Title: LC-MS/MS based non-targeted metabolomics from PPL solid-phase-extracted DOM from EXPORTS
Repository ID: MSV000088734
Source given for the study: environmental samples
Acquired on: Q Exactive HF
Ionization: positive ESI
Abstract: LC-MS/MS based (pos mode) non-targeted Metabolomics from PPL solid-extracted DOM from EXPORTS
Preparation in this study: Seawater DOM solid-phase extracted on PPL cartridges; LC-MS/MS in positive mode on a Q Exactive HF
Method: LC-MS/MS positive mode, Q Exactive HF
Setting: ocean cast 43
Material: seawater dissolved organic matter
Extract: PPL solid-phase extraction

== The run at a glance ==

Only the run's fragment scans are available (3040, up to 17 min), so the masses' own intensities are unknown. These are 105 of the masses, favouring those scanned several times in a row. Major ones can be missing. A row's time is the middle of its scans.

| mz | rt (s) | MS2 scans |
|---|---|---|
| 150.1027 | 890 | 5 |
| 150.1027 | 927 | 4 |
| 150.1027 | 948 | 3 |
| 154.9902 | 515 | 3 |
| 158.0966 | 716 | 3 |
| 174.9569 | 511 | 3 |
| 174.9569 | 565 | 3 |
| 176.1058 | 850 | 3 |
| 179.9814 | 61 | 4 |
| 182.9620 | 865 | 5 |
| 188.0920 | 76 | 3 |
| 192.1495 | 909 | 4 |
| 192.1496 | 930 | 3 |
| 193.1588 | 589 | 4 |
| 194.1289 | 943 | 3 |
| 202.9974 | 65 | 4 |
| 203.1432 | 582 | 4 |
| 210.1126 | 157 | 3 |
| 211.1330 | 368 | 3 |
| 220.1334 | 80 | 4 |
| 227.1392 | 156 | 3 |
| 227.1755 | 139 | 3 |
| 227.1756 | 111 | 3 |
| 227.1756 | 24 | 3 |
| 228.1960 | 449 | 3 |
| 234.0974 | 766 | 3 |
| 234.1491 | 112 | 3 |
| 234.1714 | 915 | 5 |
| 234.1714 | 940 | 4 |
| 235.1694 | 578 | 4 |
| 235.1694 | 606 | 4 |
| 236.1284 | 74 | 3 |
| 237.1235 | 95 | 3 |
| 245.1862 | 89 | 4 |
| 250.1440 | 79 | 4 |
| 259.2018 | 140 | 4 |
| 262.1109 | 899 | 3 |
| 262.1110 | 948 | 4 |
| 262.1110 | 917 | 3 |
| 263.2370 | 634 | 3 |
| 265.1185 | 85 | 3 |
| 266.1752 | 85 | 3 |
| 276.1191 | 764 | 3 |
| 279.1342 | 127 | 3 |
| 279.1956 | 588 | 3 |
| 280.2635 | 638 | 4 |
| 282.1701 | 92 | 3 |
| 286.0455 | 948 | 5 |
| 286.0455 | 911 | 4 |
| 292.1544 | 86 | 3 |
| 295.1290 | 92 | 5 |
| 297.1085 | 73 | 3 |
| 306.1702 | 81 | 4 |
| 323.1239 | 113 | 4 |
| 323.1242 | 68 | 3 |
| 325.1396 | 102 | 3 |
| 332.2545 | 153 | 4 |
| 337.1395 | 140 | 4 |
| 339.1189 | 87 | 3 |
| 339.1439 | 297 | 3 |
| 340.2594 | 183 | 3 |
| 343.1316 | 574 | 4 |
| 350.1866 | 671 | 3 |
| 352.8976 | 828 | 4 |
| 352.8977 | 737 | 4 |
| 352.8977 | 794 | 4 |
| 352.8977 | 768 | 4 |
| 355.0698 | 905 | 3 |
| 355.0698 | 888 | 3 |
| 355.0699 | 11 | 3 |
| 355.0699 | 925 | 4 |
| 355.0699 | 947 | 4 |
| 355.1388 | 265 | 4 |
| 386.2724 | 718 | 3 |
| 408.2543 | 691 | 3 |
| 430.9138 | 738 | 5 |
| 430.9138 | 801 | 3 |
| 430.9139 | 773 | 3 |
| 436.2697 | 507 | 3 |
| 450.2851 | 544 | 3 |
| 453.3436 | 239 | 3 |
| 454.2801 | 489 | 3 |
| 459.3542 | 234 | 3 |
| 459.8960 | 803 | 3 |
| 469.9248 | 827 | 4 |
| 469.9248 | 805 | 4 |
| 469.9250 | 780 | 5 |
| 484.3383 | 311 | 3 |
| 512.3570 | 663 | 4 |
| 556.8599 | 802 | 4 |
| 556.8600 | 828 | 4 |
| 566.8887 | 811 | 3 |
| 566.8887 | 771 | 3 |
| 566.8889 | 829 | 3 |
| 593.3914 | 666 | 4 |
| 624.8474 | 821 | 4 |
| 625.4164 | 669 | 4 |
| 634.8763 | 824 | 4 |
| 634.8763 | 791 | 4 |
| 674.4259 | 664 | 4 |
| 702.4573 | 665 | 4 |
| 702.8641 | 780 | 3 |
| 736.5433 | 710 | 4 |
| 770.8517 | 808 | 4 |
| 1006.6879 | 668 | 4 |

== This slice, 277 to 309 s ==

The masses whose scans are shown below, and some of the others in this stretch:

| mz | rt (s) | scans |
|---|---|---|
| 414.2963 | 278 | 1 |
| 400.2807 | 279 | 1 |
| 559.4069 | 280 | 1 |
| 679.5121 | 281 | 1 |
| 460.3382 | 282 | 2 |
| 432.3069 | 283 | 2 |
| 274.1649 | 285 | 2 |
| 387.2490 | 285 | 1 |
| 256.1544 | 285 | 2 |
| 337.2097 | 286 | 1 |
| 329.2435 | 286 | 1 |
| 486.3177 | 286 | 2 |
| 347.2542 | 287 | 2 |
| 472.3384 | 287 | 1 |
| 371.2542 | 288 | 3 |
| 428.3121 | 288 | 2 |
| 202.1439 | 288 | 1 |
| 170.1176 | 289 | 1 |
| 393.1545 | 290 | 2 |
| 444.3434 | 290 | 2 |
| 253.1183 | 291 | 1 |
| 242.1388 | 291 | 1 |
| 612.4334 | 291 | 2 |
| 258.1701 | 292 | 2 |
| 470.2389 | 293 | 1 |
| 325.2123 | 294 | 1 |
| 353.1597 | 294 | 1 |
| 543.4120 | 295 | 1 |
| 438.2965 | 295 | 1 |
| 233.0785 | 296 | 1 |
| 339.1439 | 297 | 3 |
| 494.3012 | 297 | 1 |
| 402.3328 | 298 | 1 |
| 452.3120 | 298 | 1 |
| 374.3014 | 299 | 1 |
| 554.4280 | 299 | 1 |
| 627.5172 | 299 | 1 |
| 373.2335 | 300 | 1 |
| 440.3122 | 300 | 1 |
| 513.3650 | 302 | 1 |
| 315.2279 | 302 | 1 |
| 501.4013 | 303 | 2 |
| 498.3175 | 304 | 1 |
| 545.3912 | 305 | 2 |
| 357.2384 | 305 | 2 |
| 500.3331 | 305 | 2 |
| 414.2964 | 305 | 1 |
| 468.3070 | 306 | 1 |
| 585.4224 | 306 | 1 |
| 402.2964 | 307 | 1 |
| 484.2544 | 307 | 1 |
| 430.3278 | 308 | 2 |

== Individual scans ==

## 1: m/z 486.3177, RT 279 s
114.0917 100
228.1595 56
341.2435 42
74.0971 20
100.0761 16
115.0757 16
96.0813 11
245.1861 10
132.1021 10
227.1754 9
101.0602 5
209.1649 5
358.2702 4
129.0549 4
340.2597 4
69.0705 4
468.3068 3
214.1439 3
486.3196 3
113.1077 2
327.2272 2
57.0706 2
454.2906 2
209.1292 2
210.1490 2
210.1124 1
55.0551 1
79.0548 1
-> Composition C24H44N3O7+; not identified further. Possibly formed in the source. Confidence 0.99.
Peak assignments:
- 74.0971: C4H12N+
- 96.0813: C6H10N+
- 100.0761: C5H10NO+
- 101.0602: C5H9O2+
- 114.0917: C6H12NO+
- 115.0757: C6H11O2+
- 132.1021: C6H14NO2+
- 209.1649: C12H21N2O+
- 227.1754: C12H23N2O2+
- 228.1595: C12H22NO3+
- 245.1861: C12H25N2O3+
- 486.3196: C24H44N3O7+ (precursor)

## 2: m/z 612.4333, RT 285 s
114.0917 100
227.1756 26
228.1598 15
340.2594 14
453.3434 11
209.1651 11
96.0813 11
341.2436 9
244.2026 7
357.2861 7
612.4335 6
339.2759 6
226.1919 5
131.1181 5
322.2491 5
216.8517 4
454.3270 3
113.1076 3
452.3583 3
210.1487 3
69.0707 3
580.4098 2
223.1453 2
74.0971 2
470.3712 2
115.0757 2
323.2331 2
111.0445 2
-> C31H58N5O7+; most likely C31H57N5O7 as [M+H]+. No structure assigned. Confidence 0.98.
Candidates for C31H57N5O7 [M+H]+, with the chance of each:
- 10% COC(=O)CCCCC(=O)NCCCCCC(=O)NCCCCCC(=O)NCCCCCC(=O)NCCCCCC(N)=O (in silico)
- 90% none of these
Peak assignments:
- 96.0813: C6H10N+
- 114.0917: C6H12NO+
- 131.1181: C6H15N2O+
- 209.1651: C12H21N2O+
- 226.1919: C12H24N3O+
- 227.1756: C12H23N2O2+
- 228.1598: C12H22NO3+
- 244.2026: C12H26N3O2+
- 339.2759: C18H35N4O2+
- 612.4335: C31H58N5O7+ (precursor)

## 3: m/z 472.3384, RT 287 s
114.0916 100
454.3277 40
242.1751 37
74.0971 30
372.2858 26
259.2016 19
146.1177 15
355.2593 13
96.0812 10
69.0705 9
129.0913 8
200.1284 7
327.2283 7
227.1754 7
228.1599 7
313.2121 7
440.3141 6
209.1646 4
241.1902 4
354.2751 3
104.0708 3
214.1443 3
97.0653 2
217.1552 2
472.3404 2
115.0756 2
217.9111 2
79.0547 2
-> C24H46N3O6+; most likely C24H45N3O6 as [M+H]+. No structure assigned. Confidence 0.98.
Peak assignments:
- 69.0705: C5H9+
- 74.0971: C4H12N+
- 96.0812: C6H10N+
- 114.0916: C6H12NO+
- 129.0913: C7H13O2+
- 146.1177: C7H16NO2+
- 200.1284: C10H18NO3+
- 227.1754: C12H23N2O2+
- 228.1599: C12H22NO3+
- 242.1751: C13H24NO3+
- 259.2016: C13H27N2O3+
- 327.2283: C17H31N2O4+ loss of C7H15NO2
- 440.3141: C23H42N3O5+ loss of CH4O
- 472.3404: C24H46N3O6+ (precursor)

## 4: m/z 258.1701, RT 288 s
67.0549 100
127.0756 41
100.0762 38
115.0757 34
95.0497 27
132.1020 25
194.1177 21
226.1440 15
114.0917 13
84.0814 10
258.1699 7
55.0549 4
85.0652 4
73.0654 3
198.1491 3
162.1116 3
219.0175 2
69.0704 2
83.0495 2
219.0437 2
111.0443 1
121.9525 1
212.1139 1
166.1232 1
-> Composition C13H24NO4+; not identified further. Confidence 0.99.
Peak assignments:
- 67.0549: C5H7+ loss of C8H17NO4
- 84.0814: C5H10N+ loss of C8H14O4
- 95.0497: C6H7O+ loss of C7H17NO3
- 100.0762: C5H10NO+ loss of C8H14O3
- 114.0917: C6H12NO+ loss of C7H12O3
- 115.0757: C6H11O2+ loss of C7H13NO2
- 127.0756: C7H11O2+ loss of C6H13NO2
- 132.1020: C6H14NO2+ loss of C7H10O2
- 194.1177: C11H16NO2+
- 226.1440: C12H20NO3+ loss of CH4O
- 258.1699: C13H24NO4+ (precursor)

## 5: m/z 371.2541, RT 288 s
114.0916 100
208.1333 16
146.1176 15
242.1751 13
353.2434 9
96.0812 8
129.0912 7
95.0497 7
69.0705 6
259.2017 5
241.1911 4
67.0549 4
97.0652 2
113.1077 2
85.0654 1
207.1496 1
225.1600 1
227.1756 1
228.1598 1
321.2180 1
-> C19H35N2O5+; most likely C19H34N2O5 as [M+H]+. No structure assigned. Confidence 0.90.
Peak assignments:
- 69.0705: C5H9+
- 95.0497: C6H7O+
- 96.0812: C6H10N+
- 114.0916: C6H12NO+
- 129.0912: C7H13O2+
- 146.1176: C7H16NO2+
- 208.1333: C12H18NO2+ loss of C7H17NO3
- 241.1911: C13H25N2O2+ loss of C6H10O3
- 242.1751: C13H24NO3+ loss of C6H11NO2
- 259.2017: C13H27N2O3+ loss of C6H8O2

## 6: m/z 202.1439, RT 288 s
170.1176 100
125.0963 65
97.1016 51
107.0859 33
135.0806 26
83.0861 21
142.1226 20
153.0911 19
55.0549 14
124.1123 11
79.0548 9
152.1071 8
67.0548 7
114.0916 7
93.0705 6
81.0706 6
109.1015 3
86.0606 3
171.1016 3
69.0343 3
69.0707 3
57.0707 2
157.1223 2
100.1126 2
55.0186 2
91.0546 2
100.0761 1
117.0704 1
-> C10H20NO3+; most likely C10H19NO3 as [M+H]+. No structure assigned. Confidence 0.99.
Candidates for C10H19NO3 [M+H]+, with the chance of each:
- 42% methyl 9-amino-9-oxononanoate, COC(=O)CCCCCCCC(N)=O
- 3% 10-amino-10-oxodecanoic acid, NC(=O)CCCCCCCCC(=O)O
- 3% 8-amino-3,6-dimethyl-8-oxooctanoic acid, CC(CCC(C)CC(=O)O)CC(N)=O
- 52% none of these
Peak assignments:
- 55.0549: C4H7+ loss of C6H13NO3
- 67.0548: C5H7+ loss of C5H13NO3
- 79.0548: C6H7+
- 81.0706: C6H9+ loss of C4H11NO3
- 83.0861: C6H11+ loss of C4H9NO3
- 93.0705: C7H9+
- 97.1016: C7H13+ loss of C3H7NO3
- 107.0859: C8H11+
- 114.0916: C6H12NO+ loss of C4H8O2
- 124.1123: C8H14N+ loss of C2H6O3
- 125.0963: C8H13O+ loss of C2H7NO2
- 135.0806: C9H11O+
- 142.1226: C8H16NO+ loss of C2H4O2
- 152.1071: C9H14NO+
- 153.0911: C9H13O2+
- 170.1176: C9H16NO2+ loss of CH4O

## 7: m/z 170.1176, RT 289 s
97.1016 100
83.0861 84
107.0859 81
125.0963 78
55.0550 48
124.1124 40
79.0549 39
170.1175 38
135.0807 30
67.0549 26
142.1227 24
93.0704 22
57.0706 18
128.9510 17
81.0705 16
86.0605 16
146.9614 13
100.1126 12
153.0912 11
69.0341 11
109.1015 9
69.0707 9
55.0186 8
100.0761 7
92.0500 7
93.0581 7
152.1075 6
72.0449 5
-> Level 3: related to the [M+H-H2O]+ ion of Azelaic acid, O=C(O)CCCCCCCC(=O)O, with +HN -O (-0.9840 Da). That gives C9H16NO2+. Treat the relationship as a lead only.
Peak assignments:
- 55.0186: C3H3O+ loss of C6H13NO
- 55.0550: C4H7+ loss of C5H9NO2
- 67.0549: C5H7+ loss of C4H9NO2
- 69.0341: C4H5O+ loss of C5H11NO
- 69.0707: C5H9+ loss of C4H7NO2
- 72.0449: C3H6NO+ loss of C6H10O
- 79.0549: C6H7+ loss of C3H9NO2
- 81.0705: C6H9+ loss of C3H7NO2
- 83.0861: C6H11+ loss of C3H5NO2
- 86.0605: C4H8NO+ loss of C5H8O
- 93.0704: C7H9+ loss of C2H7NO2
- 97.1016: C7H13+ loss of C2H3NO2
- 100.1126: C6H14N+ loss of C3H2O2
- 107.0859: C8H11+ loss of CH5NO2
- 124.1124: C8H14N+ loss of CH2O2
- 125.0963: C8H13O+ loss of CH3NO
- 135.0807: C9H11O+ loss of H2O + NH3
- 170.1175: C9H16NO2+ (precursor)

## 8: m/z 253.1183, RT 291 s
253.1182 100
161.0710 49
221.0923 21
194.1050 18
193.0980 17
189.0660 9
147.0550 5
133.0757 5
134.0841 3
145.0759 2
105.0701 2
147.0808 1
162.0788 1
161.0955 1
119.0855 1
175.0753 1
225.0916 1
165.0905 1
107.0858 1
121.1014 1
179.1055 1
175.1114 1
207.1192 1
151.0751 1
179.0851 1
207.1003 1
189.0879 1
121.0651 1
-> C12H17N2O4+; most likely C12H16N2O4 as [M+H]+. No structure assigned. Confidence 0.98.
Candidates for C12H16N2O4 [M+H]+, with the chance of each:
- 11% methyl 3-[5-(3-methoxy-3-oxopropyl)pyrazin-2-yl]propanoate, COC(=O)CCc1cnc(CCC(=O)OC)cn1
- 89% none of these
Peak assignments:
- 133.0757: C8H9N2+ loss of C4H8O4
- 147.0550: C8H7N2O+ loss of C4H10O3
- 161.0710: C9H9N2O+ loss of C3H8O3
- 189.0660: C10H9N2O2+
- 193.0980: C10H13N2O2+ loss of C2H4O2
- 194.1050: C10H14N2O2+•
- 221.0923: C11H13N2O3+ loss of CH4O
- 253.1182: C12H17N2O4+ (precursor)

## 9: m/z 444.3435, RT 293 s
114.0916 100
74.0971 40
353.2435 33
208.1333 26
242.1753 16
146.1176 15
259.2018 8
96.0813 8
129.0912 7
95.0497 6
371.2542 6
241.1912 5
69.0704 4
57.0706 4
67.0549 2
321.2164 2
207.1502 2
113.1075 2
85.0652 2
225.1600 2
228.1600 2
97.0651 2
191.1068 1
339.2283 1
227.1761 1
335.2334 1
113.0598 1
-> Low-mass fragments fit 146.1176 C7H16NO2+, 129.0912 C7H13O2+, 114.0916 C6H12NO+, 96.0813 C6H10N+, 95.0497 C6H7O+, 74.0971 C4H12N+. No formula scored well. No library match.

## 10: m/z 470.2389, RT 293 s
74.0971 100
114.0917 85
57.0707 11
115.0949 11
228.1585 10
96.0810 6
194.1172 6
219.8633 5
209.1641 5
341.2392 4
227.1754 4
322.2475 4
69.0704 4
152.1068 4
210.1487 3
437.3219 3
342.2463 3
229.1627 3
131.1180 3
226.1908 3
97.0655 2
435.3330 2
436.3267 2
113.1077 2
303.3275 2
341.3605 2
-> Low-mass fragments fit 114.0917 C6H12NO+, 96.0810 C6H10N+, 74.0971 C4H12N+. No formula scored well. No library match.

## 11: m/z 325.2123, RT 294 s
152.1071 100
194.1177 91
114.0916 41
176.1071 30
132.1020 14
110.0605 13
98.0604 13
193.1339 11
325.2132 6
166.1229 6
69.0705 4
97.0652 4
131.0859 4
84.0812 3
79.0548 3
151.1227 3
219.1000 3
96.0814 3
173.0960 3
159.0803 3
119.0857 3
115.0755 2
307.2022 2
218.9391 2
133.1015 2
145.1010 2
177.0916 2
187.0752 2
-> C17H29N2O4+; most likely C17H28N2O4 as [M+H]+. No structure assigned. Confidence 0.83.
Candidates for C17H28N2O4 [M+H]+, with the chance of each:
- 10% C#CCCC(=O)NCCCCCC(=O)NCCCCCC(=O)O (in silico)
- 90% none of these
Peak assignments:
- 69.0705: C5H9+
- 98.0604: C5H8NO+
- 110.0605: C6H8NO+
- 114.0916: C6H12NO+
- 132.1020: C6H14NO2+ loss of C11H15NO2
- 152.1071: C9H14NO+ loss of C8H15NO3
- 166.1229: C10H16NO+ loss of C7H13NO3
- 176.1071: C11H14NO+ loss of C6H15NO3
- 193.1339: C11H17N2O+ loss of C6H12O3
- 194.1177: C11H16NO2+ loss of C6H13NO2
- 325.2132: C17H29N2O4+ (precursor)

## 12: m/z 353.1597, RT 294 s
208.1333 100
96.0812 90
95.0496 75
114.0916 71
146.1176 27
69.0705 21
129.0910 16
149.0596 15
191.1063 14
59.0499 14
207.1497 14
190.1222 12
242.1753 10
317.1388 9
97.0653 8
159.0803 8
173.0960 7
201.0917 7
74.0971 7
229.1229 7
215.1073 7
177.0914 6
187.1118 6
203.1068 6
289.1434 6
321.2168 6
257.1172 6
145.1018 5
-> Composition C18H25O7+; not identified further. A better scan would help confirm this. Some main peaks are unassigned, so the spectrum may be mixed.

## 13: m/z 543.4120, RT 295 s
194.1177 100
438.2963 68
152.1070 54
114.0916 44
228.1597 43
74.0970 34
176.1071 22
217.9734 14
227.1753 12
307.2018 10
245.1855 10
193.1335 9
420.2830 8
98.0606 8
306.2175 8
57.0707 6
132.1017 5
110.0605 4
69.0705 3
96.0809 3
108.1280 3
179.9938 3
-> Low-mass fragments fit 114.0916 C6H12NO+, 98.0606 C5H8NO+, 74.0970 C4H12N+. No formula scored well. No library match.

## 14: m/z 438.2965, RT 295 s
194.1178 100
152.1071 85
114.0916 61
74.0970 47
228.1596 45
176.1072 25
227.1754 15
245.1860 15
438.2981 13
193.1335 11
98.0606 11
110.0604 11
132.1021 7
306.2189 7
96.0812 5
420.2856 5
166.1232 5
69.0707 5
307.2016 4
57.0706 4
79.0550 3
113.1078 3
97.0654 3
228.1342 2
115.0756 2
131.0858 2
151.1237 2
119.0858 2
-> Composition C23H40N3O5+; not identified further. Confidence 0.97.
Peak assignments:
- 69.0707: C5H9+
- 74.0970: C4H12N+
- 96.0812: C6H10N+
- 98.0606: C5H8NO+
- 110.0604: C6H8NO+
- 114.0916: C6H12NO+
- 132.1021: C6H14NO2+
- 152.1071: C9H14NO+
- 166.1232: C10H16NO+
- 176.1072: C11H14NO+
- 193.1335: C11H17N2O+
- 194.1178: C11H16NO2+
- 227.1754: C12H23N2O2+
- 228.1596: C12H22NO3+
- 245.1860: C12H25N2O3+ loss of C11H15NO2
- 306.2189: C17H28N3O2+ loss of C6H12O3
- 438.2981: C23H40N3O5+ (precursor)

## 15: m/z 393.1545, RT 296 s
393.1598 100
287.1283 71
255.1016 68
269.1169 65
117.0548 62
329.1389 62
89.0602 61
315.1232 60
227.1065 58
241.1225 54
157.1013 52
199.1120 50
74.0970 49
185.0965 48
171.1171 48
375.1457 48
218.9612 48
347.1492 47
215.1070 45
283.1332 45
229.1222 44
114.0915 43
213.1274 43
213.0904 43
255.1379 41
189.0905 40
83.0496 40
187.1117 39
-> C20H25O8+; most likely C20H24O8 as [M+H]+. No structure assigned. Confidence 0.92.
Candidates for C20H24O8 [M+H]+, with the chance of each:
- 17% CC1=CC(=O)C(O)C2(C)C1CC1OC(=O)C(C)C(CC(=O)O)C13COC(=O)C23
- 8% CC1C(C)C23C(OC(=O)C2O)OC24C(=O)OC1C32C(C)C1OC(=O)C(C)C14C
- 8% CC1C(=O)OC2CC34C5CC(C(C)(C)C)C36CC(=O)OC6OC4(C(=O)O5)C21O
- 6% CC1C(=O)OC2CC34C5CC(C(C)(C)C)C36C(OC(=O)C6O)OC4(C(=O)O5)C21
- 5% CC1C(=O)OC2C1C13OC4OC(=O)CC45C(C(C)(C)C)CC(OC1=O)C35C2O
- 56% none of these
Peak assignments:
- 83.0496: C5H7O+
- 89.0602: C4H9O2+
- 117.0548: C5H9O3+
- 157.1013: C12H13+
- 171.1171: C13H15+
- 185.0965: C13H13O+
- 187.1117: C13H15O+
- 199.1120: C14H15O+ loss of C6H10O7
- 213.1274: C15H17O+ loss of C5H8O7
- 215.1070: C14H15O2+ loss of C6H10O6
- 227.1065: C15H15O2+ loss of C5H10O6
- 229.1222: C15H17O2+ loss of C5H8O6
- 241.1225: C16H17O2+ loss of C4H8O6
- 255.1016: C16H15O3+ loss of C4H10O5
- 283.1332: C18H19O3+ loss of C2H6O5
- 287.1283: C17H19O4+ loss of C3H6O4
- 315.1232: C18H19O5+ loss of C2H6O3
- 329.1389: C19H21O5+ loss of CH2O2 + H2O
- 347.1492: C19H23O6+ loss of CH2O2
- 375.1457: C20H23O7+ loss of H2O
- 393.1598: C20H25O8+ (precursor)

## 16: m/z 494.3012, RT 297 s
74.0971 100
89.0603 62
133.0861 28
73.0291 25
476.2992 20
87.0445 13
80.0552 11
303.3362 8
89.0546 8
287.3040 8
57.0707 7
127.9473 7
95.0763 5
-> Low-mass fragments fit 133.0861 C6H13O3+, 89.0603 C4H9O2+, 87.0445 C4H7O2+, 74.0971 C4H12N+, 73.0291 C3H5O2+. Possible markers: 133.0861 (polyethylene glycol unit), 89.0603 (polyethylene glycol unit). No formula scored well. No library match.

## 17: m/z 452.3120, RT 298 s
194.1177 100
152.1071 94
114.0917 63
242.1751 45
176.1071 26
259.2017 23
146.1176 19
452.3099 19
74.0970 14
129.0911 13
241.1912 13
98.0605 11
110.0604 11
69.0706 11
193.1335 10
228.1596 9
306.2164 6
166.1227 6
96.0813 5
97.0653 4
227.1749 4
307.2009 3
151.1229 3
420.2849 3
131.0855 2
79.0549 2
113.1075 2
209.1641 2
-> C24H42N3O5+; most likely C24H41N3O5 as [M+H]+. No structure assigned. Confidence 0.93.
Peak assignments:
- 69.0706: C5H9+
- 74.0970: C4H12N+
- 96.0813: C6H10N+
- 97.0653: C6H9O+
- 98.0605: C5H8NO+
- 110.0604: C6H8NO+
- 114.0917: C6H12NO+
- 129.0911: C7H13O2+
- 146.1176: C7H16NO2+
- 152.1071: C9H14NO+
- 166.1227: C10H16NO+
- 176.1071: C11H14NO+
- 193.1335: C11H17N2O+
- 194.1177: C11H16NO2+
- 228.1596: C12H22NO3+
- 241.1912: C13H25N2O2+
- 242.1751: C13H24NO3+
- 259.2017: C13H27N2O3+ loss of C11H15NO2
- 452.3099: C24H42N3O5+ (precursor)

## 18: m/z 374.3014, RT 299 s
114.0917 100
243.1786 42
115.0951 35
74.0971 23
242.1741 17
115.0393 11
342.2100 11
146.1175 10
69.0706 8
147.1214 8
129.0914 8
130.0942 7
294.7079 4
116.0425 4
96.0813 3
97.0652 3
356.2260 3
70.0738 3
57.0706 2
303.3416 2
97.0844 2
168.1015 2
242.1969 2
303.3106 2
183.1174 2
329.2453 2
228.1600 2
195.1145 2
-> Low-mass fragments fit 129.0914 C7H13O2+, 115.0393 C5H7O3+, 114.0917 C6H12NO+, 74.0971 C4H12N+, 69.0706 C5H9+. No formula scored well. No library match.

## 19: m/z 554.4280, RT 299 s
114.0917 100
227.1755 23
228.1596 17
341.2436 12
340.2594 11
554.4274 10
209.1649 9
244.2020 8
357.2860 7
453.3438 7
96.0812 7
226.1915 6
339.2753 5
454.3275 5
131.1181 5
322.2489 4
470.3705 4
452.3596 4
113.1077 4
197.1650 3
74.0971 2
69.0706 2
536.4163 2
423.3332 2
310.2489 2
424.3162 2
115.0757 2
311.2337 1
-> C29H56N5O5+; most likely C29H55N5O5 as [M+H]+. No structure assigned. Confidence 0.98.
Peak assignments:
- 96.0812: C6H10N+
- 114.0917: C6H12NO+
- 131.1181: C6H15N2O+
- 209.1649: C12H21N2O+
- 226.1915: C12H24N3O+
- 227.1755: C12H23N2O2+
- 228.1596: C12H22NO3+
- 244.2020: C12H26N3O2+
- 341.2436: C16H31N5O3+•
- 470.3705: C24H48N5O4+ loss of C5H8O
- 554.4274: C29H56N5O5+ (precursor)

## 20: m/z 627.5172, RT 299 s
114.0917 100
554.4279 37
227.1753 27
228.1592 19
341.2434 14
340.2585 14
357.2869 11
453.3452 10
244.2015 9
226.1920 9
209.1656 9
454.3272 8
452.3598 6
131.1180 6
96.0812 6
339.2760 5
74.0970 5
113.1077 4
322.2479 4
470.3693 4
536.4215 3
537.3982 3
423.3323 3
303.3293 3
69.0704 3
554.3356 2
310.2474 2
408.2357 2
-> Low-mass fragments fit 131.1180 C6H15N2O+, 114.0917 C6H12NO+, 96.0812 C6H10N+. No formula scored well. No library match.

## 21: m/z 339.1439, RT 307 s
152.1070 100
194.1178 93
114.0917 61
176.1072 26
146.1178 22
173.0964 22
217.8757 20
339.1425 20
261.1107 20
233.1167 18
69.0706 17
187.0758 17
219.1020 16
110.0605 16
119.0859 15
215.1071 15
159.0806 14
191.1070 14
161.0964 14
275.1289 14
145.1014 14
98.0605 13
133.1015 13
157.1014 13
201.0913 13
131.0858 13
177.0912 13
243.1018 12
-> C17H23O7+; most likely C17H22O7 as [M+H]+. No structure assigned.

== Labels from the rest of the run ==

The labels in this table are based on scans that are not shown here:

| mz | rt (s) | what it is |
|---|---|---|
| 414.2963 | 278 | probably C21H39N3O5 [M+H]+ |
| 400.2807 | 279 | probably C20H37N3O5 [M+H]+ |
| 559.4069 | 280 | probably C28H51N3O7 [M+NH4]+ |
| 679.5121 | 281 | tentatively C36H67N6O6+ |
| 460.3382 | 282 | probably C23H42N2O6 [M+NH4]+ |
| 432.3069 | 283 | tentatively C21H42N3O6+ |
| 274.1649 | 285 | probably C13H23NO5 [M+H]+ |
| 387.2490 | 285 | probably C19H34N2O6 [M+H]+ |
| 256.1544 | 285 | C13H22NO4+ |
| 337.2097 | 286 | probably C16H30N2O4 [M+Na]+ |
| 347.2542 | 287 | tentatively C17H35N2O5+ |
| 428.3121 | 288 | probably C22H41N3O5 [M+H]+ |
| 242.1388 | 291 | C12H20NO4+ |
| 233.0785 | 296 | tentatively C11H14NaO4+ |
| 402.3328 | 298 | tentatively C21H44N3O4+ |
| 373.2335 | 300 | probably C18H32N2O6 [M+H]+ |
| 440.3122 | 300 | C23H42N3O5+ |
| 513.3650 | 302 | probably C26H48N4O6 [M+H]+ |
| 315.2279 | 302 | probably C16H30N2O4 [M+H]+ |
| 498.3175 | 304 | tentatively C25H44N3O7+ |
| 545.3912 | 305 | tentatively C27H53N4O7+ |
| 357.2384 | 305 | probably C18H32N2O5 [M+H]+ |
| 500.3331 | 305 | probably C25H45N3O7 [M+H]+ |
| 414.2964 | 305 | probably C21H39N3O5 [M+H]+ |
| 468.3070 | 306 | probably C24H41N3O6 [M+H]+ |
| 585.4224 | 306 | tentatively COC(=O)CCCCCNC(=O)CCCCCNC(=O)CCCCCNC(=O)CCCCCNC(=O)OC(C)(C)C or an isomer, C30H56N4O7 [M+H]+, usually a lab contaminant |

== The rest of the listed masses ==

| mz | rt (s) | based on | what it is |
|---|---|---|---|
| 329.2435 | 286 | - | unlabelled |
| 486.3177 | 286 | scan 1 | C24H44N3O7+ |
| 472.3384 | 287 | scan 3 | probably C24H45N3O6 [M+H]+ |
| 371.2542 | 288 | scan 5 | probably C19H34N2O5 [M+H]+ |
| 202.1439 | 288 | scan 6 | probably C10H19NO3 [M+H]+ |
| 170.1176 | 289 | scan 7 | C9H16NO2+ |
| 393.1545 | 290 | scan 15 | probably C20H24O8 [M+H]+ |
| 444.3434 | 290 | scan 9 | unlabelled |
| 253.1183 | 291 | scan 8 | probably C12H16N2O4 [M+H]+ |
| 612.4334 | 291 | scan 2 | probably C31H57N5O7 [M+H]+ |
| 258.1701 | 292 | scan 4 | C13H24NO4+ |
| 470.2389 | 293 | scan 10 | unlabelled |
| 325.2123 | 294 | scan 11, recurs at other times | probably C17H28N2O4 [M+H]+ (perhaps background, or a peak's tail) |
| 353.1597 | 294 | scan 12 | probably C18H25O7+ (the spectrum may be mixed) |
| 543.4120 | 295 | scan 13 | unlabelled |
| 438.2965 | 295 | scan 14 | C23H40N3O5+ |
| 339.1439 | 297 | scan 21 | probably C17H22O7 [M+H]+ |
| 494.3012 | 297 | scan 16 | unlabelled |
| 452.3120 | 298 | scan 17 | probably C24H41N3O5 [M+H]+ |
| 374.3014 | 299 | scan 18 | unlabelled |
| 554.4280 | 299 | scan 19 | probably C29H55N5O5 [M+H]+ |
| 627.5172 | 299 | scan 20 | unlabelled |
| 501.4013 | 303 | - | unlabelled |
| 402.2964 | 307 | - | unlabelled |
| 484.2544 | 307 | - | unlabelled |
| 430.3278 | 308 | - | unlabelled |